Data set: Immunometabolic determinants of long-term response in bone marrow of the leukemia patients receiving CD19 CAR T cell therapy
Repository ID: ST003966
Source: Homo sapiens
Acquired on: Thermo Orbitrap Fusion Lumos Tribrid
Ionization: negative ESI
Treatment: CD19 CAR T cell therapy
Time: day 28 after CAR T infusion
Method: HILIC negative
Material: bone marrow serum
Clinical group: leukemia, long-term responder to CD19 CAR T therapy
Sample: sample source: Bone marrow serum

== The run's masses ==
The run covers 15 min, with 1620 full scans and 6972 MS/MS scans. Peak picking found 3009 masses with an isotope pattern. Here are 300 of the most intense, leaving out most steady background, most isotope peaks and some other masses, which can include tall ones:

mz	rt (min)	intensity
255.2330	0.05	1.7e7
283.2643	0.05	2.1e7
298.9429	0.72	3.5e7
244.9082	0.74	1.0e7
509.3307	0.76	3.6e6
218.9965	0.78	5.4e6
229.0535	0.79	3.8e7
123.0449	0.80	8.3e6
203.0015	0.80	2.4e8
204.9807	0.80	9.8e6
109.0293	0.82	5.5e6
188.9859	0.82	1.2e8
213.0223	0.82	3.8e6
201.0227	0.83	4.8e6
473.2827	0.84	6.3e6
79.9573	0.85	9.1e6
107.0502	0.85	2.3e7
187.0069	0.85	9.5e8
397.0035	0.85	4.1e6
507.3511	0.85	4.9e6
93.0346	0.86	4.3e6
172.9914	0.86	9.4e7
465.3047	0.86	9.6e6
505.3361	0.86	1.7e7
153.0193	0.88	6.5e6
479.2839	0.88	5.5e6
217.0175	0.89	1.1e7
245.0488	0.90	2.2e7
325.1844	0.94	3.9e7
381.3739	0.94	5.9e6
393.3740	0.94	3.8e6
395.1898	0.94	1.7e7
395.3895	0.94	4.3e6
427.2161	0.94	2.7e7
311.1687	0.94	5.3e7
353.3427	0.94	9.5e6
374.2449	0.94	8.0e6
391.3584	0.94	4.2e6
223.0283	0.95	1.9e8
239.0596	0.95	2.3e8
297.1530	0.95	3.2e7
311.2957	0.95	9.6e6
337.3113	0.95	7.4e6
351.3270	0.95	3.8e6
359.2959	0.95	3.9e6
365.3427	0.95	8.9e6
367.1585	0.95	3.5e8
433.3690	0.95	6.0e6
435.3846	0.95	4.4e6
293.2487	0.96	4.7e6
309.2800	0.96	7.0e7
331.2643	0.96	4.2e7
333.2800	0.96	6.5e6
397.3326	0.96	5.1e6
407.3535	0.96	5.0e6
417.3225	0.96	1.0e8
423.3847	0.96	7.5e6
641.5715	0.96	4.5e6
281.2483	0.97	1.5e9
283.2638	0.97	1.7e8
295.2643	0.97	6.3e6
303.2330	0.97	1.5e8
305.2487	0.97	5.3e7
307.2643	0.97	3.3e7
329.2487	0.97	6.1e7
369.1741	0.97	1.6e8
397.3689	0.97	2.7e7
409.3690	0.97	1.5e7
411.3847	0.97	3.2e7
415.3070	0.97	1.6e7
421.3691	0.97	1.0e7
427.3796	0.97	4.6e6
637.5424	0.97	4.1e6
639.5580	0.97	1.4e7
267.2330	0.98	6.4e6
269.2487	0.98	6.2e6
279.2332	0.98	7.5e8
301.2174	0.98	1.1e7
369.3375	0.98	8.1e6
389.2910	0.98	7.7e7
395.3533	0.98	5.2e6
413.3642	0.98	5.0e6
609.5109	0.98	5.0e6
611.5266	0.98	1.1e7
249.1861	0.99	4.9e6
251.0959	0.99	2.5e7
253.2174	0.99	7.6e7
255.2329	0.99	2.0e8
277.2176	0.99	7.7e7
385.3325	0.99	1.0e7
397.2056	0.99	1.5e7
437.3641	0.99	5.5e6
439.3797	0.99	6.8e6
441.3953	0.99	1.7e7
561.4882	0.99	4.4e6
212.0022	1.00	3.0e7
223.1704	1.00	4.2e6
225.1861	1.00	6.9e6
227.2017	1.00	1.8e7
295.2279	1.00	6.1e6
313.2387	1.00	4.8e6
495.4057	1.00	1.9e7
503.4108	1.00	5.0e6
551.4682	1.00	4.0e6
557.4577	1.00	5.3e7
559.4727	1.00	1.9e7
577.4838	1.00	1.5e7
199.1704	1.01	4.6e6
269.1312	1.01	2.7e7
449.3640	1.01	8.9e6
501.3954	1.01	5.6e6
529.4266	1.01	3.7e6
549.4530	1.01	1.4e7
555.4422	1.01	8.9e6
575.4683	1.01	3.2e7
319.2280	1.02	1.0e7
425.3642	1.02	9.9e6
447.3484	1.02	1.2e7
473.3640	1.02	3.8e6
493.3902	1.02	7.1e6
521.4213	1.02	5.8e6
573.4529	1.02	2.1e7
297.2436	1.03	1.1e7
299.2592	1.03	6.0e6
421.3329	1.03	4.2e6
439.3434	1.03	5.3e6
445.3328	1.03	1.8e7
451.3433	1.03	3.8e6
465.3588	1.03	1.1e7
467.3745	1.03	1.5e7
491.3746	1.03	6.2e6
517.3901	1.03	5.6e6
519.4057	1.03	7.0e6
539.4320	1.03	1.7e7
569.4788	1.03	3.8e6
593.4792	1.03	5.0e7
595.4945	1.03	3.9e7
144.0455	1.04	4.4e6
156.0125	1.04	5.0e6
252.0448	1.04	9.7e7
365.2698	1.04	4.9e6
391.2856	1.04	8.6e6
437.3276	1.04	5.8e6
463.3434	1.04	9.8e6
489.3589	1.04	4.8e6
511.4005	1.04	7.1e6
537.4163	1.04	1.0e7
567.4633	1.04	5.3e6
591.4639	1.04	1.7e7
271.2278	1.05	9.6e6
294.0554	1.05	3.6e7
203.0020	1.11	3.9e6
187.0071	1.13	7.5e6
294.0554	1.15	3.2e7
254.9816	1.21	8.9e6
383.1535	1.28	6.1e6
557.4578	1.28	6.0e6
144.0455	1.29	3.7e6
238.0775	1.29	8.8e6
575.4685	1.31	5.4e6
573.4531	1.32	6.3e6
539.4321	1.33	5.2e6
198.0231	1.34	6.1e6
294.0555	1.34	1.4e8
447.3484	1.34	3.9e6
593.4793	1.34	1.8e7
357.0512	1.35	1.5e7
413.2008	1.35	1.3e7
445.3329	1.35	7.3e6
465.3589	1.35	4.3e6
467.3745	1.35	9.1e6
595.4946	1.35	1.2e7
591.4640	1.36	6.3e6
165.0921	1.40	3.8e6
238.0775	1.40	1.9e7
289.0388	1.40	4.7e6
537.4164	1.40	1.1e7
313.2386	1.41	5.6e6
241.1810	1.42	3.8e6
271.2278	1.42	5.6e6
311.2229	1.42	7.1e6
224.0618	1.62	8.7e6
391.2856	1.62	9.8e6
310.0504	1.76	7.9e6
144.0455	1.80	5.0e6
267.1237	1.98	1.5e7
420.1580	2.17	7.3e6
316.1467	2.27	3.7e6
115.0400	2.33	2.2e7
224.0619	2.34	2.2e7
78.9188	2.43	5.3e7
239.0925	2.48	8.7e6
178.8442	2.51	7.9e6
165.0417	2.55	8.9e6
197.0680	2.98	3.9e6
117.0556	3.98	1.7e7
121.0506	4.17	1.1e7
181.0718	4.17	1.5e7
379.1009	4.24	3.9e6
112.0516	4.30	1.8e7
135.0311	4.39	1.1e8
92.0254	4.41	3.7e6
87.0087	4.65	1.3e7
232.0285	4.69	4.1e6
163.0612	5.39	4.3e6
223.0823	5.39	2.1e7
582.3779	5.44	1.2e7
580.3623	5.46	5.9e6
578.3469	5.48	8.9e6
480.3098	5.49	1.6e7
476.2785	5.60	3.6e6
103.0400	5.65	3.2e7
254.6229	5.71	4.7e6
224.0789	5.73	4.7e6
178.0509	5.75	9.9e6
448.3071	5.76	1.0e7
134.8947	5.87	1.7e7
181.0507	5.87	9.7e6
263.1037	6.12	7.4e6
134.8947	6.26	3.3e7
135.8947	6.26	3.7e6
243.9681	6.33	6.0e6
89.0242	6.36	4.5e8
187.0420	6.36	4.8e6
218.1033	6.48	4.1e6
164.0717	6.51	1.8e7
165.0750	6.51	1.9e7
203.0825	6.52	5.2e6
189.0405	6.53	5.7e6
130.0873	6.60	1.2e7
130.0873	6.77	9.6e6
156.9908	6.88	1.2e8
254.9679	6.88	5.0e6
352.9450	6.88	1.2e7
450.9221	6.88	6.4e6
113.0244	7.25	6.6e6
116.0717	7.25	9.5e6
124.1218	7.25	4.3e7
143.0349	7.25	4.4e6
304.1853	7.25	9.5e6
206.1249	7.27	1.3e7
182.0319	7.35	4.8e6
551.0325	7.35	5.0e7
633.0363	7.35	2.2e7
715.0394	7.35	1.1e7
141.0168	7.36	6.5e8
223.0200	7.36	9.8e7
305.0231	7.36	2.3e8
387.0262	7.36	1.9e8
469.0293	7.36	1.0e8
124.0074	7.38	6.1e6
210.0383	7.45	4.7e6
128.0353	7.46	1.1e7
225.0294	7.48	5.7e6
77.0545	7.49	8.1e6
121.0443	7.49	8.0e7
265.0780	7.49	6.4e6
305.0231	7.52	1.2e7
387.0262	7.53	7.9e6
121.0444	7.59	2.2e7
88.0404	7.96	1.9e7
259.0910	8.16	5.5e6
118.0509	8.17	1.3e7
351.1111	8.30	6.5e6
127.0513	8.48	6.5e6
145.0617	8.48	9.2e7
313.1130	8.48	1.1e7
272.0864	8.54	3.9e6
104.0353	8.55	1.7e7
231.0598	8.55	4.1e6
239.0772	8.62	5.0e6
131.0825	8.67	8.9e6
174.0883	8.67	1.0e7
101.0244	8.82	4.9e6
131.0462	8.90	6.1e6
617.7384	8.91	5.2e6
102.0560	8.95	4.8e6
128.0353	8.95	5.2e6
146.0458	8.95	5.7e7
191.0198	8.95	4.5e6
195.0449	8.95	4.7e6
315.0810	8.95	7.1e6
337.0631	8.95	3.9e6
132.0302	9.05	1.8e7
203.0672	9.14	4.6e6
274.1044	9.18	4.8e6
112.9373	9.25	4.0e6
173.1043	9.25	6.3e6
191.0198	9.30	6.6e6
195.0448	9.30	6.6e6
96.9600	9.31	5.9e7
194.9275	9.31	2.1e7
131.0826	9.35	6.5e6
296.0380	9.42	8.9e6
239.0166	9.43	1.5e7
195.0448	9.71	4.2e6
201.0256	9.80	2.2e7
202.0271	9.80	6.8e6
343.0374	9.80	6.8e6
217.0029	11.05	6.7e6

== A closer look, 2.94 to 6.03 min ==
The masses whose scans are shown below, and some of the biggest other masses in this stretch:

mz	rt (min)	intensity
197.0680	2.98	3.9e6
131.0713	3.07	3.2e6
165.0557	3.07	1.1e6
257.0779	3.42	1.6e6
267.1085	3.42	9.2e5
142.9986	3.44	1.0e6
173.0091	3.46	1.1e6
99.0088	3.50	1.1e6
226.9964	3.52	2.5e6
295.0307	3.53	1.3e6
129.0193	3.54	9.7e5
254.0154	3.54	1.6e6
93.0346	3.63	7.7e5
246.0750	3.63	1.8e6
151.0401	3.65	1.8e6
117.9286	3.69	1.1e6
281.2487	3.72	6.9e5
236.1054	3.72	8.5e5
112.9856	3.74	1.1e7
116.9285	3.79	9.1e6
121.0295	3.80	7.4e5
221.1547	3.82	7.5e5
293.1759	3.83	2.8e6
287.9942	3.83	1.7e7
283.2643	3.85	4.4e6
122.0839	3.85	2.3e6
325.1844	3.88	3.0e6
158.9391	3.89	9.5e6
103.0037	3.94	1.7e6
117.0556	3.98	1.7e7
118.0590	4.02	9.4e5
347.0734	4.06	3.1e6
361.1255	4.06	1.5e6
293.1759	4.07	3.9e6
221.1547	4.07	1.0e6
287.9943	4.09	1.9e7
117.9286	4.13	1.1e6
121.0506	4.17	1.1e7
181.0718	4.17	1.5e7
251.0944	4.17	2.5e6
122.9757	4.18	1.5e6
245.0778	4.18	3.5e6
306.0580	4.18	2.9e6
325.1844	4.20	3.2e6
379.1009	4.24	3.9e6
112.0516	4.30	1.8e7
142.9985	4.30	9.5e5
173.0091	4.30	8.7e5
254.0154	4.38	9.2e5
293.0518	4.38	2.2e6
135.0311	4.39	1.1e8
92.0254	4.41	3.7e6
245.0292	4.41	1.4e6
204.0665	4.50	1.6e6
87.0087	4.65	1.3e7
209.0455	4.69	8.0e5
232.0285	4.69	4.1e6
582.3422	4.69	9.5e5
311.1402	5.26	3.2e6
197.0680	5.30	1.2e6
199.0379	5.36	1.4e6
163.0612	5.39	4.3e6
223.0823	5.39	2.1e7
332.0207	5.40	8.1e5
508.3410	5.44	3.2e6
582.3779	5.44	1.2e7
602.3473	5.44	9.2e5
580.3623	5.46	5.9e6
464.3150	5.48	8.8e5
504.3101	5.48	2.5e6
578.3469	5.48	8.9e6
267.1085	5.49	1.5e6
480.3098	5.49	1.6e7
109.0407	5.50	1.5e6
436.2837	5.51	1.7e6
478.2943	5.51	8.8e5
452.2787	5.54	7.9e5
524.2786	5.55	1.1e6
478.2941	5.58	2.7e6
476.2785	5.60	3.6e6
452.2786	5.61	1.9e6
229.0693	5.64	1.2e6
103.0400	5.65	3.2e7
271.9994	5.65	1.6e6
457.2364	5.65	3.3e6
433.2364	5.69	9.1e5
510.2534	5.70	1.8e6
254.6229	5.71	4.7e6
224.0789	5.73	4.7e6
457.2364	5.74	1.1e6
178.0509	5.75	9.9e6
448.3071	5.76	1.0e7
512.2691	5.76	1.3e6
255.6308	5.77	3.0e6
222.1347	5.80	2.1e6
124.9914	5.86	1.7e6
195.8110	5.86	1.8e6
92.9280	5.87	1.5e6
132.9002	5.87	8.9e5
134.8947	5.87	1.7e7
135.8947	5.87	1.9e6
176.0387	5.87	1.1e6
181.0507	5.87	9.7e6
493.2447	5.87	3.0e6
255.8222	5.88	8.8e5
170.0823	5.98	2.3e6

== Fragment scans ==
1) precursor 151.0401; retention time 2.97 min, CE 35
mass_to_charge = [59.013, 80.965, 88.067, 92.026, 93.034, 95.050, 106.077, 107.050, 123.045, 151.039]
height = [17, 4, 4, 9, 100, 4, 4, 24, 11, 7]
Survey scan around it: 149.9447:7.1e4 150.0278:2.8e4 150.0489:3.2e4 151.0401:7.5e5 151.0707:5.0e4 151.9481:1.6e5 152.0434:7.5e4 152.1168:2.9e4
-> [M-H]- of C8H8O3; best candidate, uncertain: Phenoxyacetic acid, O=C(O)COc1ccccc1. Class: Benzene and substituted derivatives.
Peaks: 151.039 = C8H7O3- precursor | 123.045 = C7H7O2- (loss of CO) | 107.050 = C7H7O- (loss of CO2) | 93.034 = C6H5O- (loss of C2H2O2) | 59.013 = C2H3O2- (loss of C6H4O)
Possible structures for C8H8O3 [M-H]- (probability): Phenoxyacetic acid, O=C(O)COc1ccccc1, p=0.68 | 2,4'-dihydroxyacetophenone, O=C(CO)c1ccc(O)cc1, p=0.04 | none of these, p=0.28

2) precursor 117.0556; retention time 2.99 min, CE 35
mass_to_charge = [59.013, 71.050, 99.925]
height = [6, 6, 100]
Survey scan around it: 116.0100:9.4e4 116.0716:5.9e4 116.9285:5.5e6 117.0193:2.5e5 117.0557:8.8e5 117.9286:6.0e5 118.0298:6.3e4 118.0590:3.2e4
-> Ion formula C5H9O3-; adduct and structure open. Some main peaks are unassigned, so the spectrum may be mixed. The spectrum may be mixed.

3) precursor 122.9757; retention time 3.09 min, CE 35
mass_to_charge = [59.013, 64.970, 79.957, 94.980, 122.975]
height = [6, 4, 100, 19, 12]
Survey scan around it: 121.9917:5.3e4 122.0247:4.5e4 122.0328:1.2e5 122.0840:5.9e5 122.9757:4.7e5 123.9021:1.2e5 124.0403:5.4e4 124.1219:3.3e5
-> Ion C2H3O4S-, likely [M-H]- of C2H4O4S; structure open.
Peaks: 122.975 = C2H3O4S- precursor | 94.980 = CH3O3S- (loss of CO) | 59.013 = C2H3O2- (loss of O2S)
Possible structures for C2H4O4S [M-H]- (probability): Sulfoacetaldehyde, O=CCS(=O)(=O)O, p=0.48 | oxirane-2-sulfonic acid, O=S(=O)(O)C1CO1, p=0.04 | none of these, p=0.48

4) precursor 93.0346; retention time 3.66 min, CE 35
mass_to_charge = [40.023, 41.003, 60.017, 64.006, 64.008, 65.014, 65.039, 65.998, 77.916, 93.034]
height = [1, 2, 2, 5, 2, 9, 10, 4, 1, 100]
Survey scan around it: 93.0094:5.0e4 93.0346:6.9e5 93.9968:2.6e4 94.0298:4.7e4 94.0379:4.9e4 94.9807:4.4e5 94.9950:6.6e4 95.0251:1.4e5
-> This mass peaks at the same time as that of scan 1, whose fragments include this mass, so it may be a piece broken off in the ion source. Going by this scan only: Ion C6H5O-, likely [M-H]- of C6H6O; structure open.

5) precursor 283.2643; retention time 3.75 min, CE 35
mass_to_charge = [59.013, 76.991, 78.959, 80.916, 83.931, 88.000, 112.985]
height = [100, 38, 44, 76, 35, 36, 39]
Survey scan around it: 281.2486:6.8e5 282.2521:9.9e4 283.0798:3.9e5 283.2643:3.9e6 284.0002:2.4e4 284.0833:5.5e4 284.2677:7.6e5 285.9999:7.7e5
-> Ion C18H35O2-, likely [M-H]- of C18H36O2; structure open. Some main peaks are unassigned, so the spectrum may be mixed.

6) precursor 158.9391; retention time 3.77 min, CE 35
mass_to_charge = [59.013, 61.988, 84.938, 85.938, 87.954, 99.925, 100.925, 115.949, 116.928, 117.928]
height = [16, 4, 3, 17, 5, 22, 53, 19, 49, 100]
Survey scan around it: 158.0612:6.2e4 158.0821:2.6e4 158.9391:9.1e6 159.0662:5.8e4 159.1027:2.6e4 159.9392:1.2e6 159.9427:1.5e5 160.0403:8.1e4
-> Reads as inorganic or metal-containing ion.

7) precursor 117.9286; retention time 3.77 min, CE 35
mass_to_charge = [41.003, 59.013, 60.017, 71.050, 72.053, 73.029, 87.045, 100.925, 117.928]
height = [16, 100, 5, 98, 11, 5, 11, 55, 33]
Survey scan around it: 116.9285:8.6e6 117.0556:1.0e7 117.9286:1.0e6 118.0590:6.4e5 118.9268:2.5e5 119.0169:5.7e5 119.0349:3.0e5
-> Formula: undetermined. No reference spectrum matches.

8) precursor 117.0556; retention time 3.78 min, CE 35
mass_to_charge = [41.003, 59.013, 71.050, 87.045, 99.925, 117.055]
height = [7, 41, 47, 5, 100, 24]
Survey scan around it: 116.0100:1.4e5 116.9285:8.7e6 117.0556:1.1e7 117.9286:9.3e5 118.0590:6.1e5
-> Ion formula C5H9O3-; adduct and structure open.

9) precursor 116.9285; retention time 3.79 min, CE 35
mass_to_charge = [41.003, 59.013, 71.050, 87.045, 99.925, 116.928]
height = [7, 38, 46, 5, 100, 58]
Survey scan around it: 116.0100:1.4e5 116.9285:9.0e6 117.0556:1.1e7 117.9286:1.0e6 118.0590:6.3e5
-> Formula: undetermined. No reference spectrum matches. The spectrum may be mixed.

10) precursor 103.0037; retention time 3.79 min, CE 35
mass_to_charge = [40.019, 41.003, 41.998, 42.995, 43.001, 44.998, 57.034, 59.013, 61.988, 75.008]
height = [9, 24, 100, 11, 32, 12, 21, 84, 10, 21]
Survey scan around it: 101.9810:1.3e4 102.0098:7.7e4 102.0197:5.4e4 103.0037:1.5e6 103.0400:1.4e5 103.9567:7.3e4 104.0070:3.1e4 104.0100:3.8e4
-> Ion formula C3H3O4-; adduct and structure open. Some main peaks are unassigned, so the spectrum may be mixed.

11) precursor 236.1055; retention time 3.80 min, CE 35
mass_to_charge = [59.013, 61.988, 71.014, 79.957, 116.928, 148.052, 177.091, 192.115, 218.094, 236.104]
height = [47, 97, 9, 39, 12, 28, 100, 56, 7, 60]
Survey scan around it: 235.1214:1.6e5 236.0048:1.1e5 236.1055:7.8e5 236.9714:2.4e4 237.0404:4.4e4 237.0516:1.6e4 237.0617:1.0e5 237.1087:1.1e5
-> Precursor loses CO2 to 192.115. Low-mass fragments fit 71.014 C3H3O2-, 59.013 C2H3O2-. Tentative formulas, best first: C9H19NO4P- 0.18. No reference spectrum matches.

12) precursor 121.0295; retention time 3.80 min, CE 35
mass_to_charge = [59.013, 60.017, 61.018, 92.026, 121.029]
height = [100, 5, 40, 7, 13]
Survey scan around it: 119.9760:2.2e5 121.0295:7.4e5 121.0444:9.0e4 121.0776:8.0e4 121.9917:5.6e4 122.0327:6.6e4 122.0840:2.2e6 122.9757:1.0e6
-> Ion C7H5O2-, likely [M-H]- of C7H6O2; structure open.

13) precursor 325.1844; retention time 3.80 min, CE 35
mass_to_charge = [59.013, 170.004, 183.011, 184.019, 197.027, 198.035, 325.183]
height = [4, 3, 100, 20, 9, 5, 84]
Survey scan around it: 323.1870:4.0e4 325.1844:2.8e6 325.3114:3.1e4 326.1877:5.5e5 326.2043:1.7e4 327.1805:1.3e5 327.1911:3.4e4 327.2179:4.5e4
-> Tentatively 4-dodecan-6-ylbenzenesulfonic acid, CCCCCCC(CCCCC)c1ccc(S(=O)(=O)O)cc1 or a related isomer (C18H30O3S, [M-H]-). Class: Benzene and substituted derivatives.
Peaks: 325.183 = C18H29O3S- precursor | 197.027 = C9H9O3S- (loss of C9H20) | 184.019 = C8H8O3S-• | 183.011 = C8H7O3S- (loss of C10H22) | 59.013 = C2H3O2-

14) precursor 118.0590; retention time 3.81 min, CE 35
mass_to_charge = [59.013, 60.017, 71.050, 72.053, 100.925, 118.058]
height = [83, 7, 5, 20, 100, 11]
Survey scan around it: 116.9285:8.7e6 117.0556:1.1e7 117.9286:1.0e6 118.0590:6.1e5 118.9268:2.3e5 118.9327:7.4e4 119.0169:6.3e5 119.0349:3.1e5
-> Ion formula C5H9O3-; adduct and structure open. What was isolated is the M+1 isotope of that ion. The spectrum may be mixed.

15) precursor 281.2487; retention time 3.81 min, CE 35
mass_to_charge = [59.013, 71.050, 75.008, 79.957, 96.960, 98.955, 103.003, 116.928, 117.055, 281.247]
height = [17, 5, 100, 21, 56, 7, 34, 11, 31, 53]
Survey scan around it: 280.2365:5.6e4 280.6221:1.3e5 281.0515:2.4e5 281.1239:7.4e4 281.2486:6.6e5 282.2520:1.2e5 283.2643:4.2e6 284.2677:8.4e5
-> Tentative composition C18H33O2-. Some main peaks are unassigned, so the spectrum may be mixed.

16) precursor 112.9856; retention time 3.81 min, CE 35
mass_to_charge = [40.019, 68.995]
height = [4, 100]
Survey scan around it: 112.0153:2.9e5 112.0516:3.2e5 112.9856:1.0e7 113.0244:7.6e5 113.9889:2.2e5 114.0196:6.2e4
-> Tentatively Trifluoroacetic acid, O=C(O)C(F)(F)F or a related isomer (C2HF3O2, [M-H]-).
Peaks: 68.995 = CF3- (loss of CO2)
Possible structures for C2HF3O2 [M-H]- (probability): Trifluoroacetic acid, O=C(O)C(F)(F)F, p=0.49 | none of these, p=0.51

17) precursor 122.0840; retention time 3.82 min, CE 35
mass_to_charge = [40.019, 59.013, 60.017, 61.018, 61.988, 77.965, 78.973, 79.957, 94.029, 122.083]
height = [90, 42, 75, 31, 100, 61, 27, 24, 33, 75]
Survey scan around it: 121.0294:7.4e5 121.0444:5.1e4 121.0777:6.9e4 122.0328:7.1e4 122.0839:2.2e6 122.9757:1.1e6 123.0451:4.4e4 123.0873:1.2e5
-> Formula: undetermined. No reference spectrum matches.

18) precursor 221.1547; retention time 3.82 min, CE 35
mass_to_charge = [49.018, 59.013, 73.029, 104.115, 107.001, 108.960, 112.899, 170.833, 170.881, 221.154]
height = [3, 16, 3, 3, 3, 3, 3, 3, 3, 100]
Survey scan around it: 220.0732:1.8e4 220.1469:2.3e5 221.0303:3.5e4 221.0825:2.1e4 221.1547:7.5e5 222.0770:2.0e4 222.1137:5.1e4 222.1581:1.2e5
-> Ion C14H21O2-, likely [M-H]- of C14H22O2; structure open.

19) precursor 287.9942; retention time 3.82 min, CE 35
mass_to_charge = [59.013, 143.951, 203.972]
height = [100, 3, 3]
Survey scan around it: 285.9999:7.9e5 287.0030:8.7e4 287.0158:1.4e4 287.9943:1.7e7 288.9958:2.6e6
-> Low-mass fragments fit 59.013 C2H3O2-. Tentative formulas, best first: C8H8N3O5P2- 0.44. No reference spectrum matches.

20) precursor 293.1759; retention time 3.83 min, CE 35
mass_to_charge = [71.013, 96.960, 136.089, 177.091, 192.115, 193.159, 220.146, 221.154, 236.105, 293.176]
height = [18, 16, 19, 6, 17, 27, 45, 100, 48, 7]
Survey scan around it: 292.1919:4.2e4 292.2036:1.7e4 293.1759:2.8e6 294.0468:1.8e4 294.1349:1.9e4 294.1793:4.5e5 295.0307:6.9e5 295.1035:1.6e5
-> Likely CC(C)(C)C1=CC(O)(CCC(=O)O)C=C(C(C)(C)C)C1=O or a close isomer (C17H26O4, [M-H]-). Class: Prenol lipids.
Peaks: 293.176 = C17H25O4- precursor | 236.105 = C13H16O4-• | 221.154 = C14H21O2- (loss of C3H4O2) | 220.146 = C14H20O2-• | 193.159 = C13H21O- (loss of C4H4O3) | 192.115 = C12H16O2-• | 177.091 = C11H13O2- (loss of C6H12O2) | 136.089 = C9H12O-• | 71.013 = C3H3O2-
Possible structures for C17H26O4 [M-H]- (probability): CC(C)(C)C1=CC(O)(CCC(=O)O)C=C(C(C)(C)C)C1=O, p=0.48 | none of these, p=0.52

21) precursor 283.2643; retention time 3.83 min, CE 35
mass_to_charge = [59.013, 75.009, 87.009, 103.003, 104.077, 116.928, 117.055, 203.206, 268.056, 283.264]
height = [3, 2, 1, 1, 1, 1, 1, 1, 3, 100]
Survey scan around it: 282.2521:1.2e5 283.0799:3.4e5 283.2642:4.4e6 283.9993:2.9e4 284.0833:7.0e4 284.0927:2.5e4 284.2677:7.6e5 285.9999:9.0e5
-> Ion C18H35O2-, likely [M-H]- of C18H36O2; structure open.

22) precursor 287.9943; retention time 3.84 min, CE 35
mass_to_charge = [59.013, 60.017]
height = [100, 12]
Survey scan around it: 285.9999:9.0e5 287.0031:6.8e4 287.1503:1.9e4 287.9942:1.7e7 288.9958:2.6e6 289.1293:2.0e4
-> Low-mass fragments fit 59.013 C2H3O2-. Tentative formulas, best first: C8H8N3O5P2- 0.12. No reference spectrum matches.

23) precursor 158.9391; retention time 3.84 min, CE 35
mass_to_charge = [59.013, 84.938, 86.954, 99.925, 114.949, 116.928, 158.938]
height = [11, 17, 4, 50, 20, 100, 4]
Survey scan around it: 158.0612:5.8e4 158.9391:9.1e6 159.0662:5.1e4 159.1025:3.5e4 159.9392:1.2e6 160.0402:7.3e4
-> Reads as inorganic or metal-containing ion.

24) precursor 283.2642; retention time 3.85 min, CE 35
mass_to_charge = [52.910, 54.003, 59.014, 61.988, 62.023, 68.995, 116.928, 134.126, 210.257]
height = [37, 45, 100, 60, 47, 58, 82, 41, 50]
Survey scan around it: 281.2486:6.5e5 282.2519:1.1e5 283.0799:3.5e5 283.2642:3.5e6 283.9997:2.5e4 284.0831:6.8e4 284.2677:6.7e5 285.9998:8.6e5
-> Ion formula C18H35O2-; adduct and structure open. Some main peaks are unassigned, so the spectrum may be mixed.

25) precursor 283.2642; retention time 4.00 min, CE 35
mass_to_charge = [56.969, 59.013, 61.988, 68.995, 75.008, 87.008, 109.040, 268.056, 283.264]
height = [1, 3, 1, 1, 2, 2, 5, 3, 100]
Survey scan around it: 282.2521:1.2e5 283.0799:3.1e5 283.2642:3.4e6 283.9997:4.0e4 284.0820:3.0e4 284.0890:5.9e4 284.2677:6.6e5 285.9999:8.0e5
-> Tentative composition C18H35O2-.

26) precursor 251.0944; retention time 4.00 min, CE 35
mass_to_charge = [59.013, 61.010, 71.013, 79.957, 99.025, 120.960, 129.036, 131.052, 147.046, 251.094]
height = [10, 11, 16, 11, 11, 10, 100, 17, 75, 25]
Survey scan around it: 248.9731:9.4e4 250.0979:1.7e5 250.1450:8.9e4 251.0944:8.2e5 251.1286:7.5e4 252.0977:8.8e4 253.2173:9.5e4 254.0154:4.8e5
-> Low-mass fragments fit 71.013 C3H3O2-, 59.013 C2H3O2-. Formula: undetermined. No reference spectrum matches.

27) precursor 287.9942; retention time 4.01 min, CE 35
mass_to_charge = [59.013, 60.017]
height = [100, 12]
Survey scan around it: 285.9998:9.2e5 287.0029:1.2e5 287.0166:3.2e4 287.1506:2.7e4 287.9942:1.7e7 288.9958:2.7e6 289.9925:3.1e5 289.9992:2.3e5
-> Low-mass fragments fit 59.013 C2H3O2-. Tentative formulas, best first: C8H8N3O5P2- 0.17. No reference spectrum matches.

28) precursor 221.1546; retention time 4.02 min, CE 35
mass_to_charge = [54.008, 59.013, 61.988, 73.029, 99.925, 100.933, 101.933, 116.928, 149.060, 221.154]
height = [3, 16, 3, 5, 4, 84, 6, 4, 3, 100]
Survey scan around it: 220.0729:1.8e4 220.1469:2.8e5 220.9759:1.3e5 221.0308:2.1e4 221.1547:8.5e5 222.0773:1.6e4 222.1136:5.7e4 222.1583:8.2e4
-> Ion C14H21O2-, likely [M-H]- of C14H22O2; structure open.

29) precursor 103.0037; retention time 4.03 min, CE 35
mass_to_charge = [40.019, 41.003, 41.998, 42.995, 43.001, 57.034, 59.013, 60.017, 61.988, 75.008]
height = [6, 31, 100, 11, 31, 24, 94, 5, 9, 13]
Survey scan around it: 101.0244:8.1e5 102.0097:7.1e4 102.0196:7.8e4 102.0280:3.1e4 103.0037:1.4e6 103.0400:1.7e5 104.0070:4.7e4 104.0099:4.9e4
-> Ion C3H3O4-, likely [M-H]- of C3H4O4; structure open. Some main peaks are unassigned, so the spectrum may be mixed.

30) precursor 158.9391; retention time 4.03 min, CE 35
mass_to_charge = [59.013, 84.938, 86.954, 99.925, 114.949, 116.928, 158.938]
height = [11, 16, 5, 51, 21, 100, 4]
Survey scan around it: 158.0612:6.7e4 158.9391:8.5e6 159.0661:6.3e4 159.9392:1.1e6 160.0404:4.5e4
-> Reads as inorganic or metal-containing ion.

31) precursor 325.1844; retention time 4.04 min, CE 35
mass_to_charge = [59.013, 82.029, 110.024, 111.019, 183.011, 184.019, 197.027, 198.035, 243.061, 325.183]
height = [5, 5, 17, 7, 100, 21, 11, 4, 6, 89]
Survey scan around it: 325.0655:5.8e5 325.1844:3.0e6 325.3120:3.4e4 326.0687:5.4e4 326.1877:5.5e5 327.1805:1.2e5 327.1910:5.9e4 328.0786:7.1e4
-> Tentatively 4-dodecan-6-ylbenzenesulfonic acid, CCCCCCC(CCCCC)c1ccc(S(=O)(=O)O)cc1 or a related isomer (C18H30O3S, [M-H]-). Class: Benzene and substituted derivatives.
Peaks: 325.183 = C18H29O3S- precursor | 197.027 = C9H9O3S- (loss of C9H20) | 184.019 = C8H8O3S-• | 183.011 = C8H7O3S- (loss of C10H22) | 59.013 = C2H3O2-

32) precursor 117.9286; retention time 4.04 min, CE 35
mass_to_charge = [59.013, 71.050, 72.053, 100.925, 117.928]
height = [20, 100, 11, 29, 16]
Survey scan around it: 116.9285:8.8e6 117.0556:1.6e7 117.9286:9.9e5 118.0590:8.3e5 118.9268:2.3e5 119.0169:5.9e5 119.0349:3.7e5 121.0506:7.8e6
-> Formula: undetermined. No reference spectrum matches.

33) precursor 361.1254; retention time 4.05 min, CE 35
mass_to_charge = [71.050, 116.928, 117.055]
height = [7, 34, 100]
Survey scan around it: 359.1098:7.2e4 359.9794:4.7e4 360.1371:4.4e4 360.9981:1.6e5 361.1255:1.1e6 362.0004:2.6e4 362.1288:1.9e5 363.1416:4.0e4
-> Tentative composition C14H21N2O9-.
Peaks: 117.055 = C5H9O3- | 71.050 = C4H7O-

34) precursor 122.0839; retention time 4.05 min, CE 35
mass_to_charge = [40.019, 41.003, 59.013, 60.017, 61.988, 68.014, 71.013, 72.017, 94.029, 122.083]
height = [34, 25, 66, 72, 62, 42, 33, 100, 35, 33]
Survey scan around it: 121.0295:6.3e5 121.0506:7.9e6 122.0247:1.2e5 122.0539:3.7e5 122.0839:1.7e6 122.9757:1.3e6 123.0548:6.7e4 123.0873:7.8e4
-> Formula: undetermined. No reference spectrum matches.

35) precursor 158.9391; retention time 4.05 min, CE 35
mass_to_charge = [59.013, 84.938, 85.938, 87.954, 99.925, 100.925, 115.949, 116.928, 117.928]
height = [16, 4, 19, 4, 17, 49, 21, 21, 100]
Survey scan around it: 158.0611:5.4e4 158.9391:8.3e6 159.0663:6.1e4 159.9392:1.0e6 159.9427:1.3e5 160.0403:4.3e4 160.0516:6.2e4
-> Reads as inorganic or metal-containing ion.

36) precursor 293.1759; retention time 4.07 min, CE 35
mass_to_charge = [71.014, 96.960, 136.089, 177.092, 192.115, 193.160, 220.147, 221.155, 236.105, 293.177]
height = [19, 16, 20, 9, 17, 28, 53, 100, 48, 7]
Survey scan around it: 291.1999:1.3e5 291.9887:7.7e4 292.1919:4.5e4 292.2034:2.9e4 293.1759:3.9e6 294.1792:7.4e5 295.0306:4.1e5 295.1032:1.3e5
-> Likely CC(C)(C)C1=CC(O)(CCC(=O)O)C=C(C(C)(C)C)C1=O or a close isomer (C17H26O4, [M-H]-).
Peaks: 293.177 = C17H25O4- precursor | 221.155 = C14H21O2- (loss of C3H4O2) | 220.147 = C14H20O2-• | 193.160 = C13H21O- (loss of C4H4O3) | 192.115 = C12H16O2-• | 177.092 = C11H13O2- (loss of C6H12O2) | 136.089 = C9H12O-• | 71.014 = C3H3O2-
Possible structures for C17H26O4 [M-H]- (probability): CC(C)(C)C1=CC(O)(CCC(=O)O)C=C(C(C)(C)C)C1=O, p=0.48 | none of these, p=0.52

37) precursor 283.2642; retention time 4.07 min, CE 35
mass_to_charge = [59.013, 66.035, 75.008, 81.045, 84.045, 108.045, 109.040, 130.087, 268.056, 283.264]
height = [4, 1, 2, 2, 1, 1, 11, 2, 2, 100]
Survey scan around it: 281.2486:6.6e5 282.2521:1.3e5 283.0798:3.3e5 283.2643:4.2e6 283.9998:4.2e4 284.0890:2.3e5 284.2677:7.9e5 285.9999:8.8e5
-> Ion formula C18H35O2-; adduct and structure open.

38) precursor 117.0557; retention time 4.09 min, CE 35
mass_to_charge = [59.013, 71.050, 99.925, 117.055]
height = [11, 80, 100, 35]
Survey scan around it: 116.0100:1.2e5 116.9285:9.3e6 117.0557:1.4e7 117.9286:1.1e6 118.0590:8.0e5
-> Ion formula C5H9O3-; adduct and structure open.

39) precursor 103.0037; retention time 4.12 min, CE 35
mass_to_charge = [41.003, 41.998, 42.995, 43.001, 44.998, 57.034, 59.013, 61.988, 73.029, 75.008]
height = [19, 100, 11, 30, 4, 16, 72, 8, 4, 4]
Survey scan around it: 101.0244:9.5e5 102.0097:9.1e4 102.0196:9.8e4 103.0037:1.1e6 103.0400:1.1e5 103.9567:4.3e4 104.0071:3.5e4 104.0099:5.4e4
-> Ion C3H3O4-, likely [M-H]- of C3H4O4; structure open. Some main peaks are unassigned, so the spectrum may be mixed.

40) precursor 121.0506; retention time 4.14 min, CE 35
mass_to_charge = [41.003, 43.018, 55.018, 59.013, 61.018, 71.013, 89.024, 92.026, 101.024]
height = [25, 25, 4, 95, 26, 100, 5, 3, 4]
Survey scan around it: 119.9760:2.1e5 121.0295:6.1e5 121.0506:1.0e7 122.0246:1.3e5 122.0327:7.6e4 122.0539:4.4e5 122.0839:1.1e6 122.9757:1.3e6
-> Level 3: C4H10O4 | [M-H]- | Erythritol or isomer | OCC(O)C(O)CO.
Peaks: 89.024 = C3H5O3- (loss of CH4O) | 71.013 = C3H3O2- | 59.013 = C2H3O2- (loss of C2H6O2) | 55.018 = C3H3O-

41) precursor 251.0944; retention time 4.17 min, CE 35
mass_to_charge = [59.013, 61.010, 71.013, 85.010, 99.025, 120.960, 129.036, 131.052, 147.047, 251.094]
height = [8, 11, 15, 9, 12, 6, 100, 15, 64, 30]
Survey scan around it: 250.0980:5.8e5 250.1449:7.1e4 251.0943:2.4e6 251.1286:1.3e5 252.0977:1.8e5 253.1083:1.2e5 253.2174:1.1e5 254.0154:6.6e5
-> Low-mass fragments fit 71.013 C3H3O2-, 59.013 C2H3O2-. Formula: undetermined. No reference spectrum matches.

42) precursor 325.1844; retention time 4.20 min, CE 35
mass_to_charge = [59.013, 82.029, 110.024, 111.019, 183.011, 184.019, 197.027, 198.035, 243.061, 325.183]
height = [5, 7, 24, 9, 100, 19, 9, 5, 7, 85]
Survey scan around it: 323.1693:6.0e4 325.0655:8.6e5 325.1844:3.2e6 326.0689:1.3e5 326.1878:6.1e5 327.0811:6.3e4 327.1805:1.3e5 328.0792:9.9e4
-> Ion C18H29O3S-, likely [M-H]- of C18H30O3S; structure open.
Peaks: 325.183 = C18H29O3S- precursor | 197.027 = C9H9O3S- (loss of C9H20) | 184.019 = C8H8O3S-• | 183.011 = C8H7O3S- (loss of C10H22) | 59.013 = C2H3O2-
Possible structures for C18H30O3S [M-H]- (probability): 4-dodecan-6-ylbenzenesulfonic acid, CCCCCCC(CCCCC)c1ccc(S(=O)(=O)O)cc1, p=0.24 | 4-dodecan-3-ylbenzenesulfonic acid, CCCCCCCCCC(CC)c1ccc(S(=O)(=O)O)cc1, p=0.13 | 4-dodecan-5-ylbenzenesulfonic acid, CCCCCCCC(CCCC)c1ccc(S(=O)(=O)O)cc1, p=0.11 | Dodecylbenzenesulfonic acid, CCCCCCCCCCCCc1ccc(S(=O)(=O)O)cc1, p=0.05 | 4-dodecan-4-ylbenzenesulfonic acid, CCCCCCCCC(CCC)c1ccc(S(=O)(=O)O)cc1, p=0.04 | none of these, p=0.43

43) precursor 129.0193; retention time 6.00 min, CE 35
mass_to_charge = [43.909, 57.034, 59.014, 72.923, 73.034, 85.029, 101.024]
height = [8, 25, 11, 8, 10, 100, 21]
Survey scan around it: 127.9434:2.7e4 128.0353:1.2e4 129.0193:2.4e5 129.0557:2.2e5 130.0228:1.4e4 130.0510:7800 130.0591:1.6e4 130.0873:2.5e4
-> Ion C5H5O4-, likely [M-H]- of C5H6O4; structure open.
Peaks: 101.024 = C4H5O3- (loss of CO) | 85.029 = C4H5O2- (loss of CO2) | 59.014 = C2H3O2- (loss of C3H2O2) | 57.034 = C3H5O- (loss of C2O3)
Possible structures for C5H6O4 [M-H]- (probability): Citraconic acid, CC(=CC(=O)O)C(=O)O, p=0.41 | 2-methyl-3,4-dioxobutanoic acid, CC(C(=O)O)C(=O)C=O, p=0.07 | O=C1CCC(C(=O)O)O1, p=0.04 | 2,5-dioxopentanoic acid, O=CCCC(=O)C(=O)O, p=0.04 | none of these, p=0.44

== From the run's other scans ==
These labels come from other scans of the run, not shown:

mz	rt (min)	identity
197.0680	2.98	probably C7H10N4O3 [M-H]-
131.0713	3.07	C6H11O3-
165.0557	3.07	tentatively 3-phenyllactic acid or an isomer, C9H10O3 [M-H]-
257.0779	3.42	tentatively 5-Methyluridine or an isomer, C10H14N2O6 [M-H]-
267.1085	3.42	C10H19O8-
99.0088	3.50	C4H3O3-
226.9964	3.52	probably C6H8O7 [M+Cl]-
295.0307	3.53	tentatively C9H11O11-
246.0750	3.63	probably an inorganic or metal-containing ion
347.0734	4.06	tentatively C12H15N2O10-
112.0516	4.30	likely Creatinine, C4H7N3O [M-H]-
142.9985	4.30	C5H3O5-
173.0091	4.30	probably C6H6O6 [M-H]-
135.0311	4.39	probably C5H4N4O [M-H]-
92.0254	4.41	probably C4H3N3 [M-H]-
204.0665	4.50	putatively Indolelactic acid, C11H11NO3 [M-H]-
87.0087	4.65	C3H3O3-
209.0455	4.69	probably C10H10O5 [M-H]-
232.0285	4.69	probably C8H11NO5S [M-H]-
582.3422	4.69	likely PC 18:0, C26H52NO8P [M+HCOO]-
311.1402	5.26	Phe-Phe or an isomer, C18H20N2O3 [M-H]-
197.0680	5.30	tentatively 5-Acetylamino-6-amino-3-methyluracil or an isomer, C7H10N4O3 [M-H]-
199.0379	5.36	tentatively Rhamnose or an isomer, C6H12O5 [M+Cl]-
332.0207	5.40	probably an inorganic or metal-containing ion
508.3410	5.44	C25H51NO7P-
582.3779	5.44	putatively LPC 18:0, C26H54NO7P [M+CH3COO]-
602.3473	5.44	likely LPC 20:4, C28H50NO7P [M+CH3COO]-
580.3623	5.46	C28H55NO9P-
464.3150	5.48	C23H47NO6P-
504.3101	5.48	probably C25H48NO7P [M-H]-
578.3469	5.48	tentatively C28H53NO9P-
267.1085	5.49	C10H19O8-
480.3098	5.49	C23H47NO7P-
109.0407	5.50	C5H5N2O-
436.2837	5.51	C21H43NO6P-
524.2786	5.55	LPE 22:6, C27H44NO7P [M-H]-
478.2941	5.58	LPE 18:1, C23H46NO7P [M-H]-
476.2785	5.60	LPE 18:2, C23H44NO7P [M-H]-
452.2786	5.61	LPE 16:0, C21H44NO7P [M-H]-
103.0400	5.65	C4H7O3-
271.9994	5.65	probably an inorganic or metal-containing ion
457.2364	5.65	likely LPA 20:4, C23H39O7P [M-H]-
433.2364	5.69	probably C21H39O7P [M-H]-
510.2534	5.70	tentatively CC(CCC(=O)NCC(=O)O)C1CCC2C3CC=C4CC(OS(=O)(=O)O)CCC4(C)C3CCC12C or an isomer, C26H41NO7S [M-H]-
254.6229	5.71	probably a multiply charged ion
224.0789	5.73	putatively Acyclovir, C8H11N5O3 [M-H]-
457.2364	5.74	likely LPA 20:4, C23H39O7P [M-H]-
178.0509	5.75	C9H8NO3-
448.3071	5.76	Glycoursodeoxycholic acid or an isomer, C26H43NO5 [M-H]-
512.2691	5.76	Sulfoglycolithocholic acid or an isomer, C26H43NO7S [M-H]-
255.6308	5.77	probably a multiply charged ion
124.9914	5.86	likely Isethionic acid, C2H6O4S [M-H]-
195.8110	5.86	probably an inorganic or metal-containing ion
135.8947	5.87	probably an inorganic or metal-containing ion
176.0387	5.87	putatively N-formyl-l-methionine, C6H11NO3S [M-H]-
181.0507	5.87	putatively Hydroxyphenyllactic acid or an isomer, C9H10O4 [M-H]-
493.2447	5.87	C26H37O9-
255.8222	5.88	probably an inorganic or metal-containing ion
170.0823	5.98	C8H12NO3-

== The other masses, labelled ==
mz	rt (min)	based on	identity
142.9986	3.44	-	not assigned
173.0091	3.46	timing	probably [M-H-H2O]- of the molecule that gives 226.9964 (C6H8O7)
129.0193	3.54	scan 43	probably C5H6O4 [M-H]-
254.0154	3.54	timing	probably [M+NO3]- of the molecule that gives 226.9964 (C6H8O7)
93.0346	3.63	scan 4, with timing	C6H5O-, probably an in-source fragment of the molecule that gives 151.0401 (tentatively Phenoxyacetic acid)
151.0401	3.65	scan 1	tentatively Phenoxyacetic acid, C8H8O3 [M-H]-
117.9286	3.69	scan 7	not assigned
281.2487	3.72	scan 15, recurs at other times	tentatively C18H33O2- (the spectrum may be mixed) (perhaps background, or a peak's tail)
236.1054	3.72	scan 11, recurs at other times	not assigned (perhaps background, or a peak's tail)
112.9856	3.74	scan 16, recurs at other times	tentatively Trifluoroacetic acid or an isomer, C2HF3O2 [M-H]-, usually a lab contaminant (perhaps background, or a peak's tail)
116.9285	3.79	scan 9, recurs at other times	not assigned (perhaps background, or a peak's tail)
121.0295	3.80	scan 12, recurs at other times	probably C7H6O2 [M-H]- (perhaps background, or a peak's tail)
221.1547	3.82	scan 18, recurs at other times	probably C14H22O2 [M-H]- (perhaps background, or a peak's tail)
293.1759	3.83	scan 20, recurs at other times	likely CC(C)(C)C1=CC(O)(CCC(=O)O)C=C(C(C)(C)C)C1=O or an isomer, C17H26O4 [M-H]-, usually a lab contaminant (perhaps background, or a peak's tail)
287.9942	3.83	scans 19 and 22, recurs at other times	not assigned (perhaps background, or a peak's tail)
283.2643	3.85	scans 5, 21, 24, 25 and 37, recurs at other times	probably C18H36O2 [M-H]- (the spectrum may be mixed) (perhaps background, or a peak's tail)
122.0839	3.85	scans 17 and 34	not assigned
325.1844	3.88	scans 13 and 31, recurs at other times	tentatively 4-dodecan-6-ylbenzenesulfonic acid or an isomer, C18H30O3S [M-H]-, usually a lab contaminant (perhaps background, or a peak's tail)
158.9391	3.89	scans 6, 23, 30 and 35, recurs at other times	probably an inorganic or metal-containing ion (perhaps background, or a peak's tail)
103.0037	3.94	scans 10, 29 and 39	probably C3H4O4 [M-H]- (the spectrum may be mixed)
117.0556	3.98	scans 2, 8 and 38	probably C5H9O3- (the spectrum may be mixed)
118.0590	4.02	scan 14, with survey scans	probably an isotope peak of 117.0556
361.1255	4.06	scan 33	tentatively C14H21N2O9-
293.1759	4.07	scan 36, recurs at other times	likely CC(C)(C)C1=CC(O)(CCC(=O)O)C=C(C(C)(C)C)C1=O or an isomer, C17H26O4 [M-H]-, usually a lab contaminant (perhaps background, or a peak's tail)
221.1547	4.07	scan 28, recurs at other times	probably C14H22O2 [M-H]- (perhaps background, or a peak's tail)
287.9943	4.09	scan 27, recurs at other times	not assigned (perhaps background, or a peak's tail)
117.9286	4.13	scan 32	not assigned
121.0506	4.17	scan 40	tentatively Erythritol or an isomer, C4H10O4 [M-H]-
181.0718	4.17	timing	probably [M+CH3COO]- of the molecule that gives 121.0506 (tentatively Erythritol or an isomer)
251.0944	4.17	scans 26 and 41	not assigned
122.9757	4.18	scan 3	probably C2H4O4S [M-H]-
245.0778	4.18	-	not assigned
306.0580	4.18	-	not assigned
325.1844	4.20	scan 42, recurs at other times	probably C18H30O3S [M-H]- (perhaps background, or a peak's tail)
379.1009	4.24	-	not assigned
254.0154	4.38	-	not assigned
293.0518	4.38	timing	probably [2M+Na-2H]- of the molecule that gives 135.0311 (C5H4N4O)
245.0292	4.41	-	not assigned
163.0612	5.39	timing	probably [M-H]- of the molecule that gives 199.0379 (tentatively Rhamnose or an isomer)
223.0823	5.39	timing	probably [M+CH3COO]- of the molecule that gives 199.0379 (tentatively Rhamnose or an isomer)
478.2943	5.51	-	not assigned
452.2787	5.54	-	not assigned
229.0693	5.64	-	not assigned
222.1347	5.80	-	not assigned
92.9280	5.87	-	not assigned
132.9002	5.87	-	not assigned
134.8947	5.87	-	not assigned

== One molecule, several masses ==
- At 3.52 min, 3 masses probably come from one molecule, C6H8O7: 226.9964 [M+Cl]-, 254.0154 [M+NO3]- and 173.0091 [M-H-H2O]-.
- At 3.65 min, 2 masses probably come from one molecule, tentatively Phenoxyacetic acid (C8H8O3): 151.0401 [M-H]- and 93.0346 fragment.
- At 4.17 min, 2 masses probably come from one molecule, tentatively Erythritol or an isomer (C4H10O4): 121.0506 [M-H]- and 181.0718 [M+CH3COO]-.
- At 4.39 min, 2 masses probably come from one molecule, C5H4N4O: 135.0311 [M-H]- and 293.0518 [2M+Na-2H]-.
- At 5.36 min, 3 masses probably come from one molecule, tentatively Rhamnose or an isomer (C6H12O5): 199.0379 [M+Cl]-, 163.0612 [M-H]- and 223.0823 [M+CH3COO]-.